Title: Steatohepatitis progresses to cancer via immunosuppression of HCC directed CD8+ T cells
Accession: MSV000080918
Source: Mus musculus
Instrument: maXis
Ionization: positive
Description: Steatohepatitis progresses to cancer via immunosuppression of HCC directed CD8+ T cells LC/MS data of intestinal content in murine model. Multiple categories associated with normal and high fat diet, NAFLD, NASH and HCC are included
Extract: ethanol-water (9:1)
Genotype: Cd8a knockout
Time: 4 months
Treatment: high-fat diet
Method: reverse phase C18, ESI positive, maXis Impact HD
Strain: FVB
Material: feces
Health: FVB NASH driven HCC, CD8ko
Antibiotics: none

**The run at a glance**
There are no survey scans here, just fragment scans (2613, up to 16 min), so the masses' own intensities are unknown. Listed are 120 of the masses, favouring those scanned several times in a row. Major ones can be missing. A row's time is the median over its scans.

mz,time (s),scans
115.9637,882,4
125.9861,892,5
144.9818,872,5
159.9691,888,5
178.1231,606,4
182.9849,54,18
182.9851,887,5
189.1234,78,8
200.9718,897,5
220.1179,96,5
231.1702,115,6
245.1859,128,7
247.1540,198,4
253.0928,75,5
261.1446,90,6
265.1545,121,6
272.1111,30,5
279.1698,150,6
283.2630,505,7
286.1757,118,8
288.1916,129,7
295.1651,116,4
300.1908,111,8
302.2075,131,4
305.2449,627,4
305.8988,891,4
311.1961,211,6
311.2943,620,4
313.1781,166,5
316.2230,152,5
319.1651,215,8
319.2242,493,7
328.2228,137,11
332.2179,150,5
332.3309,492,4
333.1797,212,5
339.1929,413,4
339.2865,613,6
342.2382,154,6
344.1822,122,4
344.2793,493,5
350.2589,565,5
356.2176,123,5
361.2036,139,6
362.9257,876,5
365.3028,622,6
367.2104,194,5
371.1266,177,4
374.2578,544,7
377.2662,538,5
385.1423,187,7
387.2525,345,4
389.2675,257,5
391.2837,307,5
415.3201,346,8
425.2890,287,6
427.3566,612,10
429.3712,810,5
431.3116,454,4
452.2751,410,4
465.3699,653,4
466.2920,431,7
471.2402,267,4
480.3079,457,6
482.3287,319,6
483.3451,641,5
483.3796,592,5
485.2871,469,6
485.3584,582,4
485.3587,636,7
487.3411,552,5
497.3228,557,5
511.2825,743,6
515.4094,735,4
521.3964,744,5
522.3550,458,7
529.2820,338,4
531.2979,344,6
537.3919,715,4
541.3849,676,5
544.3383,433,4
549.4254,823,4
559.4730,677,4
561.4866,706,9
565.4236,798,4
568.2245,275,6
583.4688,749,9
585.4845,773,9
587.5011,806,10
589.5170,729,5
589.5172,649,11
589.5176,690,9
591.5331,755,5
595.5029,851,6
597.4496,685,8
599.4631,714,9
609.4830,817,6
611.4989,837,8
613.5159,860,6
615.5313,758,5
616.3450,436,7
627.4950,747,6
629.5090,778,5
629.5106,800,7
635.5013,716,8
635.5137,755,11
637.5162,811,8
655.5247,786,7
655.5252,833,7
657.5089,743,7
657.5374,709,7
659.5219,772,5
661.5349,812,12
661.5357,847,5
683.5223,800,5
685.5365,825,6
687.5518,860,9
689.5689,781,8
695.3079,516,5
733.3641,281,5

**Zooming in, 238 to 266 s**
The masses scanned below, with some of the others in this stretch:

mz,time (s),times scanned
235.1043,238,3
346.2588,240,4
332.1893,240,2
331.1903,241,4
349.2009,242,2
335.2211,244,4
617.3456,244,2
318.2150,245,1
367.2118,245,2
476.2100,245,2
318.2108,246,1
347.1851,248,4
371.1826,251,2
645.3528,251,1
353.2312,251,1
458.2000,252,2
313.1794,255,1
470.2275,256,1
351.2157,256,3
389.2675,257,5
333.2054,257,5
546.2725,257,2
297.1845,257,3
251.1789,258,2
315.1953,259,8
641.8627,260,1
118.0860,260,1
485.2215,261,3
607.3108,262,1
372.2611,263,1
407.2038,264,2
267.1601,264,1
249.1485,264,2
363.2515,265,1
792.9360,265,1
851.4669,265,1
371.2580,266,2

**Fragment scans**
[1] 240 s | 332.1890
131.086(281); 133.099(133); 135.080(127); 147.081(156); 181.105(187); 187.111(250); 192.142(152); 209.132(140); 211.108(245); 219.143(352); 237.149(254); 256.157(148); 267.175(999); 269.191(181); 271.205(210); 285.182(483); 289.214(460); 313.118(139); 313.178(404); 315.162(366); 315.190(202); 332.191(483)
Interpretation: Best ion formula, uncertain: C16H30NO4S+. This scan alone may not settle the call.

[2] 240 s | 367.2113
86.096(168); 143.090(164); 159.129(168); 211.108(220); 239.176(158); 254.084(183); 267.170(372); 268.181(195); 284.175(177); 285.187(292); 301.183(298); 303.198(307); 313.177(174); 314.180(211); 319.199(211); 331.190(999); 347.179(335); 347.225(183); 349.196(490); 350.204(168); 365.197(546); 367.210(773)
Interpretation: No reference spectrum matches. No confident formula. Losses from the precursor: 2 H2O to 331.190. Low-mass fragments fit 86.096 C5H12N+.

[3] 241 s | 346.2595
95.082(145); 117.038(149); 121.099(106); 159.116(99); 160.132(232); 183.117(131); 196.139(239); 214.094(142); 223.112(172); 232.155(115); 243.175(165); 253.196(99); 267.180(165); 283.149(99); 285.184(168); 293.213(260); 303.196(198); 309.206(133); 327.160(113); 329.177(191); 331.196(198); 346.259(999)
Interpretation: Best ion formula, uncertain: C18H36NO5+. This scan alone may not settle the call.

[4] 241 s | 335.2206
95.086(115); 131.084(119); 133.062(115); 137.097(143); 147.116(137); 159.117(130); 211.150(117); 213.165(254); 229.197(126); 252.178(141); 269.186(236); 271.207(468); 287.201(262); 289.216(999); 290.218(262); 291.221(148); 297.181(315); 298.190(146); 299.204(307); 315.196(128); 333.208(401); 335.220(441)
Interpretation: Ion formula C20H31O4+; adduct and structure open.

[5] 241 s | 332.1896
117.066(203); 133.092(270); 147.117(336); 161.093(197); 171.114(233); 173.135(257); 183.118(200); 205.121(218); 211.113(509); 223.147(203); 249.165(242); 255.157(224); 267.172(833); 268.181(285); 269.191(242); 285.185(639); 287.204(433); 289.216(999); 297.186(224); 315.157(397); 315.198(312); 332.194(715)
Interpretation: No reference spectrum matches. No confident formula. Low-mass fragments fit 161.093 C6H13N2O3+, 147.117 C11H15+, 117.066 C4H9N2O2+.

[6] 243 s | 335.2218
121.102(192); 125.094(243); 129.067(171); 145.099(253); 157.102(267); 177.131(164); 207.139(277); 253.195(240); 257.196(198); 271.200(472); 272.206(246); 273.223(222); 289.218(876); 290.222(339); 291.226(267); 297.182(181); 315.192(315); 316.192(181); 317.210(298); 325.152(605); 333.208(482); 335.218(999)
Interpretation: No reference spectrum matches. No confident formula. Losses from the precursor: H2O to 317.210.

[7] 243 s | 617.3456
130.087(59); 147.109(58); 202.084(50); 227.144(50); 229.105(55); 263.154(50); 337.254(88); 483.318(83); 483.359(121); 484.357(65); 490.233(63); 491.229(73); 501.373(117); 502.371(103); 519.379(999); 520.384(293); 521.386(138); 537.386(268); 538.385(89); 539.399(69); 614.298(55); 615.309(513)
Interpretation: Best ion formula, uncertain: C30H53N2O9S+.

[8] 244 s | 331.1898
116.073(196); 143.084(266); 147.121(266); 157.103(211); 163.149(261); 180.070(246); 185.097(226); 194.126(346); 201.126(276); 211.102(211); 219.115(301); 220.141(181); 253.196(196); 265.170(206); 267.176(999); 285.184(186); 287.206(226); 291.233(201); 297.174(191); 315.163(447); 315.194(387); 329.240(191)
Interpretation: Likely formula C20H26O4 ([M+H]+, ion C20H27O4+). Some main peaks are unassigned, so the spectrum may be mixed.

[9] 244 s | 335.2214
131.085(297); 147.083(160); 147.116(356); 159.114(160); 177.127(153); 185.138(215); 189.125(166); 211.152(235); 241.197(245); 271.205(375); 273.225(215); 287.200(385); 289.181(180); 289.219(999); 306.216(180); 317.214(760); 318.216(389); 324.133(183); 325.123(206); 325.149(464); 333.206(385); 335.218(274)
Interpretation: Likely formula C20H30O4 ([M+H]+, ion C20H31O4+).

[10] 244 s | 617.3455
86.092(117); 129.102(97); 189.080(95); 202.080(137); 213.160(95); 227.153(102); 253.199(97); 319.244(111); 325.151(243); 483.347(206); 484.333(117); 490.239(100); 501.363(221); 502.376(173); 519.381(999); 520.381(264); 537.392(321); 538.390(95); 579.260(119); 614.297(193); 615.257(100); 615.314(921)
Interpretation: Ion formula C30H53N2O9S+; adduct and structure open. This scan alone may not settle the call.

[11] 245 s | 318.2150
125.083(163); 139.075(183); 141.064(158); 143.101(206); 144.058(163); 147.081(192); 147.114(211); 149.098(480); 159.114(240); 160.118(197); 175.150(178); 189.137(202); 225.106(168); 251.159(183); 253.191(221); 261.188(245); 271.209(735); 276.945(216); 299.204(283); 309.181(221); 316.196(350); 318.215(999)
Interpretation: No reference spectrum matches. No confident formula.

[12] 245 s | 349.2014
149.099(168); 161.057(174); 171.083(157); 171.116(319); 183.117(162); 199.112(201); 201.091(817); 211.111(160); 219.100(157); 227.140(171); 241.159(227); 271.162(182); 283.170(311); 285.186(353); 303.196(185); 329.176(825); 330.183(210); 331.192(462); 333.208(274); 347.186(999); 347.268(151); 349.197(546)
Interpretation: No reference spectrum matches. No confident formula. Losses from the precursor: CH2O2 to 303.196, CH2O2 + H2O to 285.186. Low-mass fragments fit 171.116 C13H15+.

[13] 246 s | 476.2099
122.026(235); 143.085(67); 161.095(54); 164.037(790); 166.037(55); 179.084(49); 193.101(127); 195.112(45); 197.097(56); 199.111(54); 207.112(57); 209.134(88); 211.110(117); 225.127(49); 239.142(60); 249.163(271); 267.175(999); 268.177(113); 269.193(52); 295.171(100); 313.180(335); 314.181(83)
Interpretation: Ion formula C25H34NO6S+; adduct and structure open. Confidence 0.92.
Peak formulas, by exact mass: 122.026 C3H8NO2S+ | 143.085 C11H11+ | 164.037 C5H10NO3S+ | 193.101 C15H13+ | 197.097 C14H13O+ | 199.111 C14H15O+ | 225.127 C16H17O+ | 239.142 C17H19O+ | 249.163 C19H21+ | 267.175 C19H23O+ | 269.193 C16H29OS+ | 313.180 C20H25O3+

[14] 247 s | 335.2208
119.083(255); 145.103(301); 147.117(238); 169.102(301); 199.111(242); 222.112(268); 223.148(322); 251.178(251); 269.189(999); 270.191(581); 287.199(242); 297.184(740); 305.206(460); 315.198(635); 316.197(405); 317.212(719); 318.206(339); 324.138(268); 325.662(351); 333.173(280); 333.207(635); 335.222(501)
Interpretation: Ion formula C20H31O4+; adduct and structure open.

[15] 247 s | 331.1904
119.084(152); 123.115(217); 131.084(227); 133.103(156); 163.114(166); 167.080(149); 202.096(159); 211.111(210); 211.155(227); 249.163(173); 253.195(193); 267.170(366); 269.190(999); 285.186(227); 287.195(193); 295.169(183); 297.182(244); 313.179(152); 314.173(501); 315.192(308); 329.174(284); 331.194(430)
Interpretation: Likely formula C20H26O4 ([M+H]+, ion C20H27O4+). Some main peaks are unassigned, so the spectrum may be mixed.

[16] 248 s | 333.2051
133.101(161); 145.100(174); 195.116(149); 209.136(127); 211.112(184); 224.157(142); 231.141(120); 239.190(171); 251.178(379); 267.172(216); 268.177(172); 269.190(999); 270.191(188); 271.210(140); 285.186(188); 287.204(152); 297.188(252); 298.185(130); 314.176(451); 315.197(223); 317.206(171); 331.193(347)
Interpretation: Likely formula C20H28O4 ([M+H]+, ion C20H29O4+).

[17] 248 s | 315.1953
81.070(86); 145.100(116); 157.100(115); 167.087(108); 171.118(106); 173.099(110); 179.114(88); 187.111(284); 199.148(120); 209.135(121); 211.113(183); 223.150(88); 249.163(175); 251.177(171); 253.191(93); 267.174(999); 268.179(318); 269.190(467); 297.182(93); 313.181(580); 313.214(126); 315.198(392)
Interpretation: Ion formula C20H27O3+; adduct and structure open.

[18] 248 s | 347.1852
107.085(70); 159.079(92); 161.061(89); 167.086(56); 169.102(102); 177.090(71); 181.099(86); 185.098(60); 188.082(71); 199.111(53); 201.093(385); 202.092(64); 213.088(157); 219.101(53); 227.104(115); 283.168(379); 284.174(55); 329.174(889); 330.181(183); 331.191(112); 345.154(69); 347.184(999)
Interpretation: Likely formula C20H26O5 ([M+H]+, ion C20H27O5+). Confidence 0.83. Class: Prenol lipids.
Peak formulas, by exact mass: 107.085 C8H11+ | 167.086 C13H11+ | 169.102 C13H13+ | 177.090 C11H13O2+ | 199.111 C14H15O+ | 219.101 C13H15O3+ | 283.168 C19H23O2+ (loss of CH2O2 + H2O) | 329.174 C20H25O4+ (loss of H2O) | 347.184 C20H27O5+ precursor

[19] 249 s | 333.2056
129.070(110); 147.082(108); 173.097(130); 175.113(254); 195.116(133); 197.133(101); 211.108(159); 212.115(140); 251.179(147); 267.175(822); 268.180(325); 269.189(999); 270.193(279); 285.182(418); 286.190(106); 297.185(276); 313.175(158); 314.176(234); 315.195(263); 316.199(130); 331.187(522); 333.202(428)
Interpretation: Likely formula C20H28O4 ([M+H]+, ion C20H29O4+).

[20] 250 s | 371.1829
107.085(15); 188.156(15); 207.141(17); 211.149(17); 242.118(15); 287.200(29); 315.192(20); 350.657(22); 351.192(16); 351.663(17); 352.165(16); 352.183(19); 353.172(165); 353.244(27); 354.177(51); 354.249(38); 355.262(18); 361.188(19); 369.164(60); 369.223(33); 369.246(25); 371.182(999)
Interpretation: Best ion formula, uncertain: C20H28NaO5+.

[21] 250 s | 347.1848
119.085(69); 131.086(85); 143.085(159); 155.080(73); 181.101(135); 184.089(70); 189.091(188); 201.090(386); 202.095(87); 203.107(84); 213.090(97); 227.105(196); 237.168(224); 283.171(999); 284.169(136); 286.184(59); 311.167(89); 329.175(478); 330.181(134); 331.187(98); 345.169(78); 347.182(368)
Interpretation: Likely formula C20H26O5 ([M+H]+, ion C20H27O5+).

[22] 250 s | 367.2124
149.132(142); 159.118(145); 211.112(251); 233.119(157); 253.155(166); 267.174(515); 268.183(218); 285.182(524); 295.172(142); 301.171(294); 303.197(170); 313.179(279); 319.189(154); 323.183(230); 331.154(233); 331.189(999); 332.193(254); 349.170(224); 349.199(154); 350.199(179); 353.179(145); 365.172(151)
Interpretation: Best ion formula, uncertain: C20H31O6+. This scan alone may not settle the call.

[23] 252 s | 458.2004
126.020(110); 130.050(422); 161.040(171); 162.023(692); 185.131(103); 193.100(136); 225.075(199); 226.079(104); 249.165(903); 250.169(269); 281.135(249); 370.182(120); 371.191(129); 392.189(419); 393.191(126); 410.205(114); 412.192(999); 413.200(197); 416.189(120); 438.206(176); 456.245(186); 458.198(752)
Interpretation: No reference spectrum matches. No confident formula. Losses from the precursor: C2H2O to 416.189. Low-mass fragments fit 130.050 C5H8NO3+.

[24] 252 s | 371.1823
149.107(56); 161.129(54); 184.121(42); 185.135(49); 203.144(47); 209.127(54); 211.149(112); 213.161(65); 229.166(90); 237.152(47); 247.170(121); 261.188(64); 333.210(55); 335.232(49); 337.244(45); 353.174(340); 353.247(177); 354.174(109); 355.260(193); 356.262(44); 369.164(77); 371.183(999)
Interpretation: Ion formula C20H28NaO5+; adduct and structure open.

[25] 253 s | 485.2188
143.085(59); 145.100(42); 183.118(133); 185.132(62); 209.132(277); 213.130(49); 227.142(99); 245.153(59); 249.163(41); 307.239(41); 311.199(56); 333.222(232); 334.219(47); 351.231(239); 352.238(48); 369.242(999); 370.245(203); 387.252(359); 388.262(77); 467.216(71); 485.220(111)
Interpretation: Best ion formula, uncertain: C24H37O8S+. This scan alone may not settle the call. Some main peaks are unassigned, so the spectrum may be mixed.

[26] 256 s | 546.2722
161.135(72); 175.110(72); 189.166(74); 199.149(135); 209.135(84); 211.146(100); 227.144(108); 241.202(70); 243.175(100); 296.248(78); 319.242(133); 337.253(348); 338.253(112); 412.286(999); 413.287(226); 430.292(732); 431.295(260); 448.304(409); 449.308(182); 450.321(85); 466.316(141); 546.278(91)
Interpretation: [M+H]+ of C26H43NO9S; a weak lead is CC(CCC(=O)NCC(=O)O)C1CCC2C3C(O)CC4CC(OS(=O)(=O)O)CCC4(C)C3CC(O)C12C or something close to it. Confidence 0.51. Class: Steroids and steroid derivatives.
Peak formulas, by exact mass: 189.166 C11H25S+ | 227.144 C16H19O+ | 243.175 C17H23O+ | 319.242 C24H31+ | 337.253 C24H33O+ | 338.253 C16H36NO6+ | 412.286 C23H42NO3S+ | 448.304 C26H42NO5+ (loss of H2O4S) | 450.321 C26H44NO5+ (loss of O4S) | 466.316 C26H44NO6+ (loss of SO3) | 546.278 C26H44NO9S+ precursor

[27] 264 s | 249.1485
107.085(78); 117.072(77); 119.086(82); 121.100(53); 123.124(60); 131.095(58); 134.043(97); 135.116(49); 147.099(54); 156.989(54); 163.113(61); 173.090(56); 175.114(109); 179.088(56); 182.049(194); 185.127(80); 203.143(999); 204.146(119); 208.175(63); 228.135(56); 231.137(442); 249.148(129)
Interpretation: Ion formula C15H21O3+; adduct and structure open. Confidence 1.00.
Peak formulas, by exact mass: 107.085 C8H11+ | 119.086 C9H11+ | 135.116 C10H15+ | 203.143 C14H19O+ (loss of CH2O2) | 231.137 C15H19O2+ (loss of H2O) | 249.148 C15H21O3+ precursor

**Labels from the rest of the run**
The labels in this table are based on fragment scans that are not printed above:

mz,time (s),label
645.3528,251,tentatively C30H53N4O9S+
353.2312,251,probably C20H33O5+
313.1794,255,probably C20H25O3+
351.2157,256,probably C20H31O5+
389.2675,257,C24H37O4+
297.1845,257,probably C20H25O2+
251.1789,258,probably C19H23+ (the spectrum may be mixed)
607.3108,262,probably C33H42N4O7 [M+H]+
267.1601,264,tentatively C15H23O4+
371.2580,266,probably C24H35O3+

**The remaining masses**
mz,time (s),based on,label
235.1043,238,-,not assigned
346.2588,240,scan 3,tentatively C18H36NO5+
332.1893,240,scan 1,tentatively C16H30NO4S+
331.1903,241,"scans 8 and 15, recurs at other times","probably C20H26O4 [M+H]+ (the spectrum may be mixed) (perhaps background, or a peak's tail)"
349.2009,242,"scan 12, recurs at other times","not assigned (perhaps background, or a peak's tail)"
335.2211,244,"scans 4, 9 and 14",probably C20H30O4 [M+H]+
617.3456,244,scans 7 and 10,tentatively C30H53N2O9S+
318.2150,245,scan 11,not assigned
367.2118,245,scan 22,tentatively C20H31O6+
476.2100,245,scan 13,C25H34NO6S+
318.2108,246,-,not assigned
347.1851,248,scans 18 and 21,probably C20H26O5 [M+H]+
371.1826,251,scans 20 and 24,tentatively C20H28NaO5+
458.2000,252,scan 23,not assigned
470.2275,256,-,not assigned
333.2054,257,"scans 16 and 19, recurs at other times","probably C20H28O4 [M+H]+ (perhaps background, or a peak's tail)"
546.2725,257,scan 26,"tentatively CC(CCC(=O)NCC(=O)O)C1CCC2C3C(O)CC4CC(OS(=O)(=O)O)CCC4(C)C3CC(O)C12C or an isomer, C26H43NO9S [M+H]+"
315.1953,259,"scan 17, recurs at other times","probably C20H27O3+ (perhaps background, or a peak's tail)"
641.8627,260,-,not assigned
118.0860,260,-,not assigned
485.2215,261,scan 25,tentatively C24H37O8S+ (the spectrum may be mixed)
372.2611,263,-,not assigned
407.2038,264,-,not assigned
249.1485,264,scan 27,C15H21O3+
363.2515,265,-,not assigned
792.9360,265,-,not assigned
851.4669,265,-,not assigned